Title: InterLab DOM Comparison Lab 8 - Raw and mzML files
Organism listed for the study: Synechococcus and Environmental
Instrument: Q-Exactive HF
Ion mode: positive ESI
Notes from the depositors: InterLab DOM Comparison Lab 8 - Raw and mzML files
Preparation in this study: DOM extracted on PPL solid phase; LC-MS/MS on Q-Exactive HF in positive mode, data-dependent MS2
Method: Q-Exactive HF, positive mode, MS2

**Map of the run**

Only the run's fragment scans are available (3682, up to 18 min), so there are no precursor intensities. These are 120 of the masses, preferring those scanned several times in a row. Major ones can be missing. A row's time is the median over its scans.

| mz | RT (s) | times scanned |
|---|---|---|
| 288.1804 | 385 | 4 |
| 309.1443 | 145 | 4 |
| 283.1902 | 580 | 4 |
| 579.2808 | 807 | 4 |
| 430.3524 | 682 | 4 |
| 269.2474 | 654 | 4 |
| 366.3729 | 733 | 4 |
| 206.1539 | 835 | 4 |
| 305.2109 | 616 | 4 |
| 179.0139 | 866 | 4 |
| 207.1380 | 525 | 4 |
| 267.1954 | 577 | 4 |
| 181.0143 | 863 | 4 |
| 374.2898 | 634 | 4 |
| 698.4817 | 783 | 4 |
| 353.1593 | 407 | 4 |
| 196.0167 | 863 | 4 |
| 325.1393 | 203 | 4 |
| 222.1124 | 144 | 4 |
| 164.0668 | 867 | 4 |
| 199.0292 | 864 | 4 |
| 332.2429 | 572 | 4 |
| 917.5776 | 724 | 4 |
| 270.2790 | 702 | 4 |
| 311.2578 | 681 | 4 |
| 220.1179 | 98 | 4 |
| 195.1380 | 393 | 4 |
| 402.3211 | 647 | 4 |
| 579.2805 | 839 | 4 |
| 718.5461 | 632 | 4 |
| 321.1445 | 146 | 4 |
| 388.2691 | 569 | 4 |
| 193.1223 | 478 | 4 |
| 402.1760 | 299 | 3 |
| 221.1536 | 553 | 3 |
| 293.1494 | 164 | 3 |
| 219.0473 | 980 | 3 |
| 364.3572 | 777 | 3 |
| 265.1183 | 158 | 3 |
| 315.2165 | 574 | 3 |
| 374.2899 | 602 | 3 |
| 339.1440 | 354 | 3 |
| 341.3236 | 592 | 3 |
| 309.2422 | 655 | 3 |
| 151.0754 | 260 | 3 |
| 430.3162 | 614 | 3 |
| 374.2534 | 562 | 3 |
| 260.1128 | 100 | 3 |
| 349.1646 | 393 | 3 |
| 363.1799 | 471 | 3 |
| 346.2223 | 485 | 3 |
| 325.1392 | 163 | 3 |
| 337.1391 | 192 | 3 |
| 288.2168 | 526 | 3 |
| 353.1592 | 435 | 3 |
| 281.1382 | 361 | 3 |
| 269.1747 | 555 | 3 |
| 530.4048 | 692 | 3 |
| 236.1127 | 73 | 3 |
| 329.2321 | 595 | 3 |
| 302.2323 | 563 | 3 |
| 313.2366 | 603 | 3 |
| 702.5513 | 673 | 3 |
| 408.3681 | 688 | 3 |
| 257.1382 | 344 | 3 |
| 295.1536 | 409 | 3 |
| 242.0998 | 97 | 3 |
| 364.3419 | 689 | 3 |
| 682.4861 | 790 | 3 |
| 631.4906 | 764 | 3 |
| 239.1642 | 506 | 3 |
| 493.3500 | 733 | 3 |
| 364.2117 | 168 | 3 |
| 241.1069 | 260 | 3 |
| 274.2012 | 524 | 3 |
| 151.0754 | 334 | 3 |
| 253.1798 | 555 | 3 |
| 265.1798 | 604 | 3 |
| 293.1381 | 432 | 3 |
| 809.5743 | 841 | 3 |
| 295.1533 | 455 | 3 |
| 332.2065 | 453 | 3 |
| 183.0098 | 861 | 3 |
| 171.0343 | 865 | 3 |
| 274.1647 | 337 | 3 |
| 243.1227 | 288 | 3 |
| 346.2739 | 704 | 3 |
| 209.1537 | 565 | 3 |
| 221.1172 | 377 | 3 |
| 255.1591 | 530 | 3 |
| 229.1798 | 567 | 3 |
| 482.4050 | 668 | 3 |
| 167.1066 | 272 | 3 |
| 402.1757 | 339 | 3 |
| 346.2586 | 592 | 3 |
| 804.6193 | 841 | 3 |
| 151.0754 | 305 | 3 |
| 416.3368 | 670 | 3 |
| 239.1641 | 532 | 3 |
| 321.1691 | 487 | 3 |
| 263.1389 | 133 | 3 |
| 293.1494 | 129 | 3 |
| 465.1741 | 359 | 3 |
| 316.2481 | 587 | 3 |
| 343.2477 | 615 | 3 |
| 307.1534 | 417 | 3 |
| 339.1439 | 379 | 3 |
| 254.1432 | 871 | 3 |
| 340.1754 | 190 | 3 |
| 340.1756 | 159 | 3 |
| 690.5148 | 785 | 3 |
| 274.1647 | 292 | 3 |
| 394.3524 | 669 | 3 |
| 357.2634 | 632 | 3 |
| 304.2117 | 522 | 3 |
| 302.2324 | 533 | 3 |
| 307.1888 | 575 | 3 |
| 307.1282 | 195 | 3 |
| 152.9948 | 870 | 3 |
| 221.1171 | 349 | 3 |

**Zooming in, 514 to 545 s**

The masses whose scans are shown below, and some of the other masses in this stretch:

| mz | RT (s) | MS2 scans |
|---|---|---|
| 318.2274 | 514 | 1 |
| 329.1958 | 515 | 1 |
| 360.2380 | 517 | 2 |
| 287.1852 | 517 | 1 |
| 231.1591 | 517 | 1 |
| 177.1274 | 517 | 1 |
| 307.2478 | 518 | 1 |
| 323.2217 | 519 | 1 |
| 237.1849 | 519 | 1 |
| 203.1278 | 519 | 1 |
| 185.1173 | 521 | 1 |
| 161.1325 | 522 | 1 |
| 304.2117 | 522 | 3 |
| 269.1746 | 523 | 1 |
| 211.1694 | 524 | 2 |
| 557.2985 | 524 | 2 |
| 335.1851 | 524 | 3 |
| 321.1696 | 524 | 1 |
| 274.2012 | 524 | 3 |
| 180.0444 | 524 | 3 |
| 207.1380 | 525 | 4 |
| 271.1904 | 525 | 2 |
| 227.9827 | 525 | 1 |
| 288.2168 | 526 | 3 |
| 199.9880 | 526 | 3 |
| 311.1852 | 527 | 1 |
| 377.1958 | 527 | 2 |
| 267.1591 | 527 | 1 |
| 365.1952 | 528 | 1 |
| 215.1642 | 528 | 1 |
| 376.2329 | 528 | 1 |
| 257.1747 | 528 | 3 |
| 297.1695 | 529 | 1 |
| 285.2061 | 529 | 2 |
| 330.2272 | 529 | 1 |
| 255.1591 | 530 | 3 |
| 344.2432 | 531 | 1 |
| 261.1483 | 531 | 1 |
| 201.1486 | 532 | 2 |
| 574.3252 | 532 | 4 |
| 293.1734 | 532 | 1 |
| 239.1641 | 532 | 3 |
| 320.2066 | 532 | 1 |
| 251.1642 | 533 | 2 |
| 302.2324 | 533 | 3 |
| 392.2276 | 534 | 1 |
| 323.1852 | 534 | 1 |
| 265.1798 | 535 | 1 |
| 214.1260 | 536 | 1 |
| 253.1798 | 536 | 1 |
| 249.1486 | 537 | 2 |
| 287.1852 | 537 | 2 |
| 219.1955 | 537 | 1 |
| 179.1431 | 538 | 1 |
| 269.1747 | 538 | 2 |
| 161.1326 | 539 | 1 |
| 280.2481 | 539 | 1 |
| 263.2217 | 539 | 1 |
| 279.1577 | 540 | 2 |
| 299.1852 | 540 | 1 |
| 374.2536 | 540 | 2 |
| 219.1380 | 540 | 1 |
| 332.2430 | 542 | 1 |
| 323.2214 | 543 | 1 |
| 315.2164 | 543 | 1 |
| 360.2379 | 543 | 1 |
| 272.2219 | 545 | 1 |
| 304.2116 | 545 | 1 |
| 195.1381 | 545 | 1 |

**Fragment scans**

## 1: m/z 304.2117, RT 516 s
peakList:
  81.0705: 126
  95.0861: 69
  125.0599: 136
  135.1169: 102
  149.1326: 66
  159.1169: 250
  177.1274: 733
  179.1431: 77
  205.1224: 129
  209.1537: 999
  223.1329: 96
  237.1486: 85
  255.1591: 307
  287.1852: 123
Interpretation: Composition C15H30NO5+; not identified further.
Peaks:
- 81.0705 = C6H9+
- 95.0861 = C7H11+
- 125.0599 = C7H9O2+
- 135.1169 = C10H15+
- 149.1326 = C11H17+
- 159.1169 = C12H15+
- 177.1274 = C12H17O+
- 179.1431 = C12H19O+
- 205.1224 = C13H17O2+
- 209.1537 = C13H21O2+
- 223.1329 = C13H19O3+
- 237.1486 = C14H21O3+
- 255.1591 = C14H23O4+
- 287.1852 = C15H27O5+ (loss of NH3)

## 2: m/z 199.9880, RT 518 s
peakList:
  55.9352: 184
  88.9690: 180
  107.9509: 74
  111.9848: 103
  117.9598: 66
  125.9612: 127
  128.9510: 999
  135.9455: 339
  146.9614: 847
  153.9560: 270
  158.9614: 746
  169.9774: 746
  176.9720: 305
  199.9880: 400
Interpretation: Likely inorganic or metal-containing ion.

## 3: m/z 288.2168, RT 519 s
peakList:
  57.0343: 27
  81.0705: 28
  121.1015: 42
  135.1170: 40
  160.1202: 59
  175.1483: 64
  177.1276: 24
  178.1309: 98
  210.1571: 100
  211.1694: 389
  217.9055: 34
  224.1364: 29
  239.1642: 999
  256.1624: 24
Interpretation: Ion C15H30NO4+, likely [M+NH4]+ of C15H26O4; structure open.
Peaks:
- 121.1015 = C9H13+
- 175.1483 = C13H19+
- 211.1694 = C13H23O2+ (loss of C2H7NO2)
- 239.1642 = C14H23O3+

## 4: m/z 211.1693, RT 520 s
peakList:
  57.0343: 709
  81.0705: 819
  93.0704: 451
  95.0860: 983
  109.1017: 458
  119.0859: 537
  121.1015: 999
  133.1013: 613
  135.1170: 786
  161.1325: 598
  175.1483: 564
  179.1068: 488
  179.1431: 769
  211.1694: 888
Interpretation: Composition C13H23O2+; not identified further.
Peaks:
- 57.0343 = C3H5O+ (loss of C10H18O)
- 81.0705 = C6H9+ (loss of C7H14O2)
- 93.0704 = C7H9+ (loss of C6H14O2)
- 95.0860 = C7H11+ (loss of C6H12O2)
- 109.1017 = C8H13+ (loss of C5H10O2)
- 121.1015 = C9H13+ (loss of C4H10O2)
- 133.1013 = C10H13+
- 135.1170 = C10H15+ (loss of C3H8O2)
- 161.1325 = C12H17+
- 175.1483 = C13H19+ (loss of 2 H2O)
- 179.1431 = C12H19O+ (loss of CH4O)
- 211.1694 = precursor

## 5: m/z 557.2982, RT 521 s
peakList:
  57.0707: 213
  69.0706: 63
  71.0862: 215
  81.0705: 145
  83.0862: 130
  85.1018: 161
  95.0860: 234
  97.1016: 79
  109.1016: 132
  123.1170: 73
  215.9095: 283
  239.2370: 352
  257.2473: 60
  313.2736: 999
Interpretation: Probably SQMG 16:0, C25H48O11S, as [M+H]+.
Peaks:
- 57.0707 = C4H9+
- 69.0706 = C5H9+
- 71.0862 = C5H11+
- 81.0705 = C6H9+
- 83.0862 = C6H11+
- 85.1018 = C6H13+
- 95.0860 = C7H11+
- 97.1016 = C7H13+
- 109.1016 = C8H13+
- 123.1170 = C9H15+
- 239.2370 = C16H31O+
- 257.2473 = C16H33O2+
- 313.2736 = C19H37O3+

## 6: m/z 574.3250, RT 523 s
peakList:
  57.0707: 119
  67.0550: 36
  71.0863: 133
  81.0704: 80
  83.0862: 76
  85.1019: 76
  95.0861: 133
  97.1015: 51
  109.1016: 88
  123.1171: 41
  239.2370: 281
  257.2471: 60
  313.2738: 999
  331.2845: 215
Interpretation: Tentatively the lipid SQMG 16:0 (C25H48O11S, [M+NH4]+).
Peaks:
- 57.0707 = C4H9+
- 71.0863 = C5H11+
- 81.0704 = C6H9+
- 83.0862 = C6H11+
- 85.1019 = C6H13+
- 95.0861 = C7H11+
- 97.1015 = C7H13+
- 109.1016 = C8H13+
- 123.1171 = C9H15+
- 239.2370 = C16H31O+
- 257.2471 = C16H33O2+
- 313.2738 = C19H37O3+
- 331.2845 = C19H39O4+

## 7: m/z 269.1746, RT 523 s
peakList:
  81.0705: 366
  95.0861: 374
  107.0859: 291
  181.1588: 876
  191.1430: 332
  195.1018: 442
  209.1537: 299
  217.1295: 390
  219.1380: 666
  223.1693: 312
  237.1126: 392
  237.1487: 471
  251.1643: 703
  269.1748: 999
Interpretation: Composition C15H25O4+; not identified further.
Peaks:
- 81.0705 = C6H9+ (loss of C9H16O4)
- 95.0861 = C7H11+ (loss of C8H14O4)
- 107.0859 = C8H11+ (loss of C7H14O4)
- 181.1588 = C12H21O+ (loss of C3H4O3)
- 191.1430 = C13H19O+ (loss of C2H6O3)
- 195.1018 = C11H15O3+ (loss of C4H10O)
- 209.1537 = C13H21O2+ (loss of C2H4O2)
- 219.1380 = C14H19O2+
- 223.1693 = C14H23O2+ (loss of CH2O2)
- 237.1487 = C14H21O3+ (loss of CH4O)
- 251.1643 = C15H23O3+ (loss of H2O)
- 269.1748 = precursor

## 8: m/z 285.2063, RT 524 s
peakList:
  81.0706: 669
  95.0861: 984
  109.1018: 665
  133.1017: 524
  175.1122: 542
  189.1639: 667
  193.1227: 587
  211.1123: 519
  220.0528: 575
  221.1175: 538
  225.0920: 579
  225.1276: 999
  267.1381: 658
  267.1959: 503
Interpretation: Best ion formula, uncertain: C16H29O4+.
Peaks:
- 81.0706 = C6H9+
- 95.0861 = C7H11+ (loss of C9H18O4)
- 109.1018 = C8H13+ (loss of C8H16O4)
- 133.1017 = C10H13+
- 189.1639 = C14H21+
- 267.1959 = C16H27O3+ (loss of H2O)

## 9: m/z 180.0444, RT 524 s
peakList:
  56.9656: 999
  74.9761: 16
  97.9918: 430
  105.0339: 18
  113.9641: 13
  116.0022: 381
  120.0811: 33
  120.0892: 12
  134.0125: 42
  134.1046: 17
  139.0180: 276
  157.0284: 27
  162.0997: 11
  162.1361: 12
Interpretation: Likely calcium adduct ion: CaC6H10N3O+.

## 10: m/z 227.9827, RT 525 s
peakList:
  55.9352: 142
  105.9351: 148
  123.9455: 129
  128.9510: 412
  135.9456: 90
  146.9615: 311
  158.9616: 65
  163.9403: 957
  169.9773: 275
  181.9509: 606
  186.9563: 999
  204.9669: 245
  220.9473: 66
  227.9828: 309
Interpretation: Likely inorganic or metal-containing ion.

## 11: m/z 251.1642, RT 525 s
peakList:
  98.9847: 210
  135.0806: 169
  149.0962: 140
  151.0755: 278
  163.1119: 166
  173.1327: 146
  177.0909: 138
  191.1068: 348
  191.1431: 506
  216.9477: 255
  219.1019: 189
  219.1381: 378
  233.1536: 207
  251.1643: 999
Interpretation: Composition C15H23O3+; not identified further.
Peaks:
- 135.0806 = C9H11O+ (loss of C6H12O2)
- 149.0962 = C10H13O+ (loss of C5H10O2)
- 151.0755 = C9H11O2+ (loss of C6H12O)
- 163.1119 = C11H15O+ (loss of C4H8O2)
- 173.1327 = C13H17+ (loss of C2H6O3)
- 177.0909 = C11H13O2+ (loss of C4H10O)
- 191.1068 = C12H15O2+ (loss of C3H8O)
- 191.1431 = C13H19O+ (loss of C2H4O2)
- 219.1381 = C14H19O2+ (loss of CH4O)
- 233.1536 = C15H21O2+ (loss of H2O)
- 251.1643 = precursor

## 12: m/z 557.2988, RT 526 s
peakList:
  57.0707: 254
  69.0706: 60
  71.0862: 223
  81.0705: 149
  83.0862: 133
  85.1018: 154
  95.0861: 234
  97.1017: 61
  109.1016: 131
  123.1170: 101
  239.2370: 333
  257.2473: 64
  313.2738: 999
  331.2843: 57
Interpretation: Probably SQMG 16:0, C25H48O11S, as [M+H]+.
Peaks:
- 57.0707 = C4H9+
- 69.0706 = C5H9+
- 71.0862 = C5H11+
- 81.0705 = C6H9+
- 83.0862 = C6H11+
- 85.1018 = C6H13+
- 95.0861 = C7H11+
- 97.1017 = C7H13+
- 109.1016 = C8H13+
- 123.1170 = C9H15+
- 239.2370 = C16H31O+
- 257.2473 = C16H33O2+
- 313.2738 = C19H37O3+
- 331.2843 = C19H39O4+

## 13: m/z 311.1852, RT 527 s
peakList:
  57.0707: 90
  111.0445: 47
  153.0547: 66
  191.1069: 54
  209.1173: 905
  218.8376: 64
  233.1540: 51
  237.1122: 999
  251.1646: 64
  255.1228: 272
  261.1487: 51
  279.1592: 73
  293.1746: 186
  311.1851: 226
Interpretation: Best ion formula, uncertain: C17H27O5+.
Peaks:
- 57.0707 = C4H9+
- 111.0445 = C6H7O2+
- 153.0547 = C8H9O3+ (loss of C9H18O2)
- 191.1069 = C12H15O2+ (loss of C5H12O3)
- 209.1173 = C12H17O3+ (loss of C5H10O2)
- 233.1540 = C15H21O2+ (loss of C2H6O3)
- 237.1122 = C13H17O4+ (loss of C4H10O)
- 251.1646 = C15H23O3+ (loss of C2H4O2)
- 255.1228 = C13H19O5+ (loss of C4H8)
- 261.1487 = C16H21O3+
- 279.1592 = C16H23O4+ (loss of CH4O)
- 293.1746 = C17H25O4+ (loss of H2O)
- 311.1851 = precursor

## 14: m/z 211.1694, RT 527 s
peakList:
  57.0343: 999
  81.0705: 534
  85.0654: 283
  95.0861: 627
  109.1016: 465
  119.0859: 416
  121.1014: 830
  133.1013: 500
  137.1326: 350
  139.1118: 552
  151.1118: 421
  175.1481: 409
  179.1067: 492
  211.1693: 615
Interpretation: Ion C13H23O2+, likely [M+H]+ of C13H22O2; structure open.
Peaks:
- 57.0343 = C3H5O+ (loss of C10H18O)
- 81.0705 = C6H9+ (loss of C7H14O2)
- 85.0654 = C5H9O+ (loss of C8H14O)
- 95.0861 = C7H11+ (loss of C6H12O2)
- 109.1016 = C8H13+ (loss of C5H10O2)
- 121.1014 = C9H13+ (loss of C4H10O2)
- 133.1013 = C10H13+
- 137.1326 = C10H17+ (loss of C3H6O2)
- 139.1118 = C9H15O+ (loss of C4H8O)
- 151.1118 = C10H15O+ (loss of C3H8O)
- 175.1481 = C13H19+ (loss of 2 H2O)
- 211.1693 = precursor

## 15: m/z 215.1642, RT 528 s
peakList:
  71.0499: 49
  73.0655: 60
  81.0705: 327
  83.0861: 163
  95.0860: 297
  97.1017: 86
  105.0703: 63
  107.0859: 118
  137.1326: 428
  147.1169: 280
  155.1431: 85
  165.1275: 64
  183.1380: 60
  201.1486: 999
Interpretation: Ion C12H23O3+, likely [M+H]+ of C12H22O3; structure open.
Peaks:
- 71.0499 = C4H7O+ (loss of C8H16O2)
- 73.0655 = C4H9O+ (loss of C8H14O2)
- 81.0705 = C6H9+ (loss of C6H14O3)
- 83.0861 = C6H11+ (loss of C6H12O3)
- 95.0860 = C7H11+ (loss of C5H12O3)
- 97.1017 = C7H13+ (loss of C5H10O3)
- 105.0703 = C8H9+
- 107.0859 = C8H11+
- 137.1326 = C10H17+ (loss of C2H6O3)
- 147.1169 = C11H15+
- 155.1431 = C10H19O+ (loss of C2H4O2)
- 165.1275 = C11H17O+
- 183.1380 = C11H19O2+ (loss of CH4O)
- 201.1486 = C11H21O3+ (loss of CH2)

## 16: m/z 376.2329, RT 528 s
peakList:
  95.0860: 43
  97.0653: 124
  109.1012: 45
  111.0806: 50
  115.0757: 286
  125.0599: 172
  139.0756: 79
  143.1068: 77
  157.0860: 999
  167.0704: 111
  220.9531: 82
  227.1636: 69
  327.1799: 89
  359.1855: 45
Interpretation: Ion C18H34NO7+, likely [M+NH4]+ of C18H30O7; structure open.
Peaks:
- 95.0860 = C7H11+
- 97.0653 = C6H9O+
- 109.1012 = C8H13+
- 111.0806 = C7H11O+
- 115.0757 = C6H11O2+
- 125.0599 = C7H9O2+
- 139.0756 = C8H11O2+
- 143.1068 = C8H15O2+
- 157.0860 = C8H13O3+
- 167.0704 = C9H11O3+
- 327.1799 = C17H27O6+

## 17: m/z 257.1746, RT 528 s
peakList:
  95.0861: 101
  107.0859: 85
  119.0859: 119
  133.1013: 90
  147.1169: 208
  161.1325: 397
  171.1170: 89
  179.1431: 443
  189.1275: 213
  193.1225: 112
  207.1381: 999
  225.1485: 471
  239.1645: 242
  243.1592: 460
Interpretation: Composition C14H25O4+; not identified further.
Peaks:
- 95.0861 = C7H11+ (loss of C7H14O4)
- 107.0859 = C8H11+ (loss of C6H14O4)
- 119.0859 = C9H11+
- 133.1013 = C10H13+
- 147.1169 = C11H15+
- 161.1325 = C12H17+
- 171.1170 = C13H15+
- 179.1431 = C12H19O+ (loss of C2H6O3)
- 189.1275 = C13H17O+
- 193.1225 = C12H17O2+
- 207.1381 = C13H19O2+
- 225.1485 = C13H21O3+ (loss of CH4O)
- 239.1645 = C14H23O3+ (loss of H2O)
- 243.1592 = C13H23O4+ (loss of CH2)

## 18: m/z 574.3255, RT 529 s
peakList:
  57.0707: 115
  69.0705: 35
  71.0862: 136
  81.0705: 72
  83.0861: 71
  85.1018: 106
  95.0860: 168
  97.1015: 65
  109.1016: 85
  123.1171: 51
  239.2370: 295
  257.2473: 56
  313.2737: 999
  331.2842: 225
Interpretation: Tentatively the lipid SQMG 16:0 (C25H48O11S, [M+NH4]+).
Peaks:
- 57.0707 = C4H9+
- 71.0862 = C5H11+
- 81.0705 = C6H9+
- 83.0861 = C6H11+
- 85.1018 = C6H13+
- 95.0860 = C7H11+
- 97.1015 = C7H13+
- 109.1016 = C8H13+
- 123.1171 = C9H15+
- 239.2370 = C16H31O+
- 257.2473 = C16H33O2+
- 313.2737 = C19H37O3+
- 331.2842 = C19H39O4+

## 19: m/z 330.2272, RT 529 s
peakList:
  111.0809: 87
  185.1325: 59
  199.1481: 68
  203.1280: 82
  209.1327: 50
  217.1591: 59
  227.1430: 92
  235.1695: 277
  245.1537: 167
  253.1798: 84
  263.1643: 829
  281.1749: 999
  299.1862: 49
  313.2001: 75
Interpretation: Composition C17H32NO5+; not identified further.
Peaks:
- 111.0809 = C7H11O+
- 185.1325 = C14H17+
- 199.1481 = C15H19+
- 203.1280 = C10H19O4+ (loss of C7H13NO)
- 217.1591 = C15H21O+
- 227.1430 = C16H19O+
- 235.1695 = C15H23O2+
- 245.1537 = C16H21O2+
- 253.1798 = C15H25O3+ (loss of C2H7NO2)
- 263.1643 = C16H23O3+
- 281.1749 = C16H25O4+
- 299.1862 = C16H27O5+ (loss of CH5N)

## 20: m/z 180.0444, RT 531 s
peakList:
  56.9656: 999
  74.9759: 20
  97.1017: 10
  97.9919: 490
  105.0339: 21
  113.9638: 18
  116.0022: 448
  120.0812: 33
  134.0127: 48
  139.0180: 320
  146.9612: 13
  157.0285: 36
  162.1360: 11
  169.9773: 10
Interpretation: Likely calcium adduct ion: CaC6H10N3O+.

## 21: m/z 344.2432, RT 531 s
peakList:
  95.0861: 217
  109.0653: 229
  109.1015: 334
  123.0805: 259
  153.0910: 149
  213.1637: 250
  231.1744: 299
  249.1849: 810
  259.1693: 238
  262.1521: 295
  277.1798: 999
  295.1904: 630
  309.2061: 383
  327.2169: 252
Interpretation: Composition C18H34NO5+; not identified further.
Peaks:
- 95.0861 = C7H11+
- 109.0653 = C7H9O+
- 109.1015 = C8H13+
- 123.0805 = C8H11O+
- 153.0910 = C9H13O2+ (loss of C9H21NO3)
- 213.1637 = C16H21+
- 231.1744 = C16H23O+
- 249.1849 = C16H25O2+
- 259.1693 = C17H23O2+
- 277.1798 = C17H25O3+
- 295.1904 = C17H27O4+
- 309.2061 = C18H29O4+ (loss of H2O + NH3)
- 327.2169 = C18H31O5+ (loss of NH3)

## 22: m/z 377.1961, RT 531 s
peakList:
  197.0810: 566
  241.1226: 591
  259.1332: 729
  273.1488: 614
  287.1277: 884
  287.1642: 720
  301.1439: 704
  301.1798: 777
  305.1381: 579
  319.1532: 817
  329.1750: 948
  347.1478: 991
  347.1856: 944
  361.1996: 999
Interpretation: Likely calcium adduct ion: CaC16H32N3O3Na+.

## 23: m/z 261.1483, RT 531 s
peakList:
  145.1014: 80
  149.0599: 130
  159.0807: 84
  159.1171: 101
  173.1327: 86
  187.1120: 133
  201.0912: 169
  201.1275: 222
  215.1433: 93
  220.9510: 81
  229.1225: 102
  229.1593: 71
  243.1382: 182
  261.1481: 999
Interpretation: Composition C16H21O3+; not identified further.
Peaks:
- 145.1014 = C11H13+ (loss of C5H8O3)
- 149.0599 = C9H9O2+ (loss of C7H12O)
- 159.0807 = C11H11O+ (loss of C5H10O2)
- 159.1171 = C12H15+ (loss of C4H6O3)
- 173.1327 = C13H17+ (loss of C3H4O3)
- 187.1120 = C13H15O+ (loss of C3H6O2)
- 201.0912 = C13H13O2+ (loss of C3H8O)
- 201.1275 = C14H17O+ (loss of C2H4O2)
- 215.1433 = C15H19O+ (loss of CH2O2)
- 229.1225 = C15H17O2+ (loss of CH4O)
- 243.1382 = C16H19O2+ (loss of H2O)
- 261.1481 = precursor

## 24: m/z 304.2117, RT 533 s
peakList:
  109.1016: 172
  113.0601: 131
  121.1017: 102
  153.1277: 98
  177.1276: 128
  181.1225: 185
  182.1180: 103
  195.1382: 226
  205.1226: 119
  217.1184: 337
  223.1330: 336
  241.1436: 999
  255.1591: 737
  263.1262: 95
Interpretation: Ion C15H30NO5+, likely [M+NH4]+ of C15H26O5; structure open.
Peaks:
- 109.1016 = C8H13+ (loss of C7H17NO5)
- 113.0601 = C6H9O2+ (loss of C9H21NO3)
- 121.1017 = C9H13+
- 153.1277 = C10H17O+ (loss of C5H13NO4)
- 177.1276 = C12H17O+
- 195.1382 = C12H19O2+
- 205.1226 = C13H17O2+
- 223.1330 = C13H19O3+
- 241.1436 = C13H21O4+
- 255.1591 = C14H23O4+

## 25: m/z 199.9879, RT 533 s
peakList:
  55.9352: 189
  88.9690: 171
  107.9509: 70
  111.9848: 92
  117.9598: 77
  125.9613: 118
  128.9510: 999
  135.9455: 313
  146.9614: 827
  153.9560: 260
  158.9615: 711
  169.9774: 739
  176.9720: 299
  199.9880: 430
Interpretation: Likely inorganic or metal-containing ion.

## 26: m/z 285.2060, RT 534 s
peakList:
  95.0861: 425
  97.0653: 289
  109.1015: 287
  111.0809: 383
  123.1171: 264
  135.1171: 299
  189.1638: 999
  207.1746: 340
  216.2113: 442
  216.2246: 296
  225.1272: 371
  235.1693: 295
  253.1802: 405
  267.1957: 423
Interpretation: Composition C16H29O4+; not identified further.
Peaks:
- 95.0861 = C7H11+ (loss of C9H18O4)
- 97.0653 = C6H9O+ (loss of C10H20O3)
- 109.1015 = C8H13+ (loss of C8H16O4)
- 111.0809 = C7H11O+ (loss of C9H18O3)
- 123.1171 = C9H15+ (loss of C7H14O4)
- 135.1171 = C10H15+ (loss of C6H14O4)
- 189.1638 = C14H21+
- 207.1746 = C14H23O+ (loss of C2H6O3)
- 235.1693 = C15H23O2+
- 253.1802 = C15H25O3+ (loss of CH4O)
- 267.1957 = C16H27O3+ (loss of H2O)

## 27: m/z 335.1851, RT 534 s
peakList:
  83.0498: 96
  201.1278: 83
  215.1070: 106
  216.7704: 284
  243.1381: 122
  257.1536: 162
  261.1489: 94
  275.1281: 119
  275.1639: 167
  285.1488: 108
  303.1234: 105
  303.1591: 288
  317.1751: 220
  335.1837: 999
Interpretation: Precursor loses H2O to 317.1751, CH4O to 303.1591, C2H4O2 to 275.1639. By mass alone: 83.0498 C5H7O+. No confident formula. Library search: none.

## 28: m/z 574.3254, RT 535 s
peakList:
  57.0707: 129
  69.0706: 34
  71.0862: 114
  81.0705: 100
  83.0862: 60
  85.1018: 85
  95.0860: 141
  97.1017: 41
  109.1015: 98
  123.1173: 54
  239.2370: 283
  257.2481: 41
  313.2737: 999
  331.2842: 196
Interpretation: Tentatively the lipid SQMG 16:0 (C25H48O11S, [M+NH4]+).
Peaks:
- 57.0707 = C4H9+
- 71.0862 = C5H11+
- 81.0705 = C6H9+
- 83.0862 = C6H11+
- 85.1018 = C6H13+
- 95.0860 = C7H11+
- 97.1017 = C7H13+
- 109.1015 = C8H13+
- 123.1173 = C9H15+
- 239.2370 = C16H31O+
- 257.2481 = C16H33O2+
- 313.2737 = C19H37O3+
- 331.2842 = C19H39O4+

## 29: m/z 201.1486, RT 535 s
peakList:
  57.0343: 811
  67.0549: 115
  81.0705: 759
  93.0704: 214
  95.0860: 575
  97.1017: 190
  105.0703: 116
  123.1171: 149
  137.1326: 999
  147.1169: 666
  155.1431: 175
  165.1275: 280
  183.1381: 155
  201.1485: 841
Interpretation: Ion C11H21O3+, likely [M+H]+ of C11H20O3; structure open.
Possible structures for C11H20O3 [M+H]+ (probability):
- 8-propionyl caprylic acid, CCC(=O)CCCCCCCC(=O)O 0.18
- something else 0.82
Peaks:
- 57.0343 = C3H5O+ (loss of C8H16O2)
- 67.0549 = C5H7+ (loss of C6H14O3)
- 81.0705 = C6H9+ (loss of C5H12O3)
- 93.0704 = C7H9+
- 95.0860 = C7H11+ (loss of C4H10O3)
- 97.1017 = C7H13+ (loss of C4H8O3)
- 105.0703 = C8H9+
- 123.1171 = C9H15+ (loss of C2H6O3)
- 137.1326 = C10H17+ (loss of CH2O2 + H2O)
- 147.1169 = C11H15+ (loss of 3 H2O)
- 155.1431 = C10H19O+ (loss of CH2O2)
- 165.1275 = C11H17O+ (loss of 2 H2O)
- 183.1381 = C11H19O2+ (loss of H2O)
- 201.1485 = precursor

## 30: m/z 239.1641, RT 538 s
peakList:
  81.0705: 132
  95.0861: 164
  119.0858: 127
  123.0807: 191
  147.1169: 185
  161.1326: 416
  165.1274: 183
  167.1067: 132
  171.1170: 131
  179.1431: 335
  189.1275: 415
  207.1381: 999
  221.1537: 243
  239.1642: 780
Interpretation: Composition C14H23O3+; not identified further.
Peaks:
- 81.0705 = C6H9+ (loss of C8H14O3)
- 95.0861 = C7H11+ (loss of C7H12O3)
- 119.0858 = C9H11+ (loss of C5H12O3)
- 123.0807 = C8H11O+ (loss of C6H12O2)
- 147.1169 = C11H15+ (loss of C3H8O3)
- 161.1326 = C12H17+ (loss of C2H6O3)
- 165.1274 = C11H17O+ (loss of C3H6O2)
- 167.1067 = C10H15O2+ (loss of C4H8O)
- 171.1170 = C13H15+
- 179.1431 = C12H19O+ (loss of C2H4O2)
- 189.1275 = C13H17O+
- 207.1381 = C13H19O2+ (loss of CH4O)
- 221.1537 = C14H21O2+ (loss of H2O)
- 239.1642 = precursor

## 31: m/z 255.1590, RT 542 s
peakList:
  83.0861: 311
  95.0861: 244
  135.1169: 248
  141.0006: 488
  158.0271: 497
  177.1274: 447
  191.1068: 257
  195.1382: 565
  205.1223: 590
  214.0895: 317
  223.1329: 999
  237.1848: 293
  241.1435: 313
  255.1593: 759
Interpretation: Composition C14H23O4+; not identified further. Possibly formed in the source.
Peaks:
- 83.0861 = C6H11+ (loss of C8H12O4)
- 95.0861 = C7H11+ (loss of C7H12O4)
- 135.1169 = C10H15+ (loss of C4H8O4)
- 177.1274 = C12H17O+ (loss of C2H6O3)
- 191.1068 = C12H15O2+
- 195.1382 = C12H19O2+ (loss of C2H4O2)
- 205.1223 = C13H17O2+
- 223.1329 = C13H19O3+ (loss of CH4O)
- 241.1435 = C13H21O4+ (loss of CH2)
- 255.1593 = precursor

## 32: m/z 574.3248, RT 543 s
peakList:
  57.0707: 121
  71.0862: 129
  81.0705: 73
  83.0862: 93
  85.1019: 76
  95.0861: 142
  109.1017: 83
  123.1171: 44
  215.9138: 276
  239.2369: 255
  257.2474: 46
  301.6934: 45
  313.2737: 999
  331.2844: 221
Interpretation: Tentatively the lipid SQMG 16:0 (C25H48O11S, [M+NH4]+).
Peaks:
- 57.0707 = C4H9+
- 71.0862 = C5H11+
- 81.0705 = C6H9+
- 83.0862 = C6H11+
- 85.1019 = C6H13+
- 95.0861 = C7H11+
- 109.1017 = C8H13+
- 123.1171 = C9H15+
- 239.2369 = C16H31O+
- 257.2474 = C16H33O2+
- 313.2737 = C19H37O3+
- 331.2844 = C19H39O4+

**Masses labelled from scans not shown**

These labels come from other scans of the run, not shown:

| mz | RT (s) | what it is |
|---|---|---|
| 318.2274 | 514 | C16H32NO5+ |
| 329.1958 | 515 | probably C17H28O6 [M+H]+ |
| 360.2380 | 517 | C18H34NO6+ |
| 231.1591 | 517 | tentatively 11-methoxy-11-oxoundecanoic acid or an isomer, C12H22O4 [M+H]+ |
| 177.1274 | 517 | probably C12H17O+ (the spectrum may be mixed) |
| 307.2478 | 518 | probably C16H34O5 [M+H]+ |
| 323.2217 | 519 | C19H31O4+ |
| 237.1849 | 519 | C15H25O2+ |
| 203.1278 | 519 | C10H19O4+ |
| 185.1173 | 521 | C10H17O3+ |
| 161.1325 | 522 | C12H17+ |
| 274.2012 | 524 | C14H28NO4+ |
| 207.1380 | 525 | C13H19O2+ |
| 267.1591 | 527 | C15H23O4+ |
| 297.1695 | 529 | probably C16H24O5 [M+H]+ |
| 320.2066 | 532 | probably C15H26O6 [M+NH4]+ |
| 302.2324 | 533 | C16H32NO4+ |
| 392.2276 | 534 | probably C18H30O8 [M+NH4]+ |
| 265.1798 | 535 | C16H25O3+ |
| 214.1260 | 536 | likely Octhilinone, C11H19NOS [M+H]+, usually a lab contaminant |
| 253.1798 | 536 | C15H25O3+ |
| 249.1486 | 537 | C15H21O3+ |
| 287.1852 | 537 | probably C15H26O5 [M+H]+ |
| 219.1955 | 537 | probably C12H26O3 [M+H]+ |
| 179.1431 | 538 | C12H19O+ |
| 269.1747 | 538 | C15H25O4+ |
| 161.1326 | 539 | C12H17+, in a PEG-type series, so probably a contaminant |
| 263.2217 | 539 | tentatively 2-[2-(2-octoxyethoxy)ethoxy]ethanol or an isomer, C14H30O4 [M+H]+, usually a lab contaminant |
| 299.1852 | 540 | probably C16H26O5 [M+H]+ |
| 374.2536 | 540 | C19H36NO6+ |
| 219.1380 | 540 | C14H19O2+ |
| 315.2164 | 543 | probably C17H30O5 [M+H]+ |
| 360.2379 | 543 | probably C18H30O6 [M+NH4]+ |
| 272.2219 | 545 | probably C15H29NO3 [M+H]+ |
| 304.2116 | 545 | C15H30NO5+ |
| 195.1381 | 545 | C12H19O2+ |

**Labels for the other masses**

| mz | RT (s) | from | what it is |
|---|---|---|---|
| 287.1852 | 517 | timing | probably [M+H]+ of the molecule that gives 304.2117 (C15H26O5) |
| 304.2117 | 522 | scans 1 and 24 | probably C15H26O5 [M+NH4]+ |
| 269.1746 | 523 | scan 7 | C15H25O4+ |
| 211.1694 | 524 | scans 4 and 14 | probably C13H22O2 [M+H]+ |
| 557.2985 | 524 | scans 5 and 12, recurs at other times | likely SQMG 16:0, C25H48O11S [M+H]+ (perhaps background, or a peak's tail) |
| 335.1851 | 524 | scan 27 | unlabelled |
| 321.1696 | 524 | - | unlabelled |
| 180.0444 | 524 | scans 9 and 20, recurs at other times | probably a calcium adduct ion (perhaps background, or a peak's tail) |
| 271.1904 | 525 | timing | probably [M+H]+ of the molecule that gives 288.2168 (C15H26O4) |
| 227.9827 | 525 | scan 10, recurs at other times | probably an inorganic or metal-containing ion (perhaps background, or a peak's tail) |
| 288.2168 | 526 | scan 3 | probably C15H26O4 [M+NH4]+ |
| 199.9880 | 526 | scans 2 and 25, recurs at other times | probably an inorganic or metal-containing ion (perhaps background, or a peak's tail) |
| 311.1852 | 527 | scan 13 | tentatively C17H27O5+ |
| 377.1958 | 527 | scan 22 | probably a calcium adduct ion |
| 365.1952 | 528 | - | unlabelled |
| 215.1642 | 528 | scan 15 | probably C12H22O3 [M+H]+ |
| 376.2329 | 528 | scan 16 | probably C18H30O7 [M+NH4]+ |
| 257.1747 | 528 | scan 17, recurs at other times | C14H25O4+ (perhaps background, or a peak's tail) |
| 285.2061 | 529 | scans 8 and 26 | tentatively C16H29O4+ |
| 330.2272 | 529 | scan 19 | C17H32NO5+ |
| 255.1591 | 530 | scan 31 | C14H23O4+ |
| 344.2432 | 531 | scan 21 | C18H34NO5+ |
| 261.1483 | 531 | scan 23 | C16H21O3+ |
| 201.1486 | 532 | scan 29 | probably C11H20O3 [M+H]+ |
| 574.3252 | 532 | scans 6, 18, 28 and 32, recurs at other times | tentatively SQMG 16:0, C25H48O11S [M+NH4]+ (perhaps background, or a peak's tail) |
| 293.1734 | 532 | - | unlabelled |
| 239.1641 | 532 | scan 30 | C14H23O3+ |
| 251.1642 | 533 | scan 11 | C15H23O3+ |
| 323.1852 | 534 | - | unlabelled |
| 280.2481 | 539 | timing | probably [M+NH4]+ of the molecule that gives 263.2217 (tentatively 2-[2-(2-octoxyethoxy)ethoxy]ethanol or an isomer), usually a lab contaminant |
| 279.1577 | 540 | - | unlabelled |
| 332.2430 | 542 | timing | probably [M+NH4]+ of the molecule that gives 315.2164 (C17H30O5) |
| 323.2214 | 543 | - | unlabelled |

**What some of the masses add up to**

- At 522 s, 2 masses probably come from one molecule, C15H26O5: 304.2117 [M+NH4]+ and 287.1852 [M+H]+.
- At 526 s, 2 masses probably come from one molecule, C15H26O4: 288.2168 [M+NH4]+ and 271.1904 [M+H]+.
- At 539 s, 2 masses probably come from one molecule, tentatively 2-[2-(2-octoxyethoxy)ethoxy]ethanol or an isomer (C14H30O4), usually a lab contaminant: 263.2217 [M+H]+ and 280.2481 [M+NH4]+.
- At 543 s, 2 masses probably come from one molecule, C17H30O5: 315.2164 [M+H]+ and 332.2430 [M+NH4]+.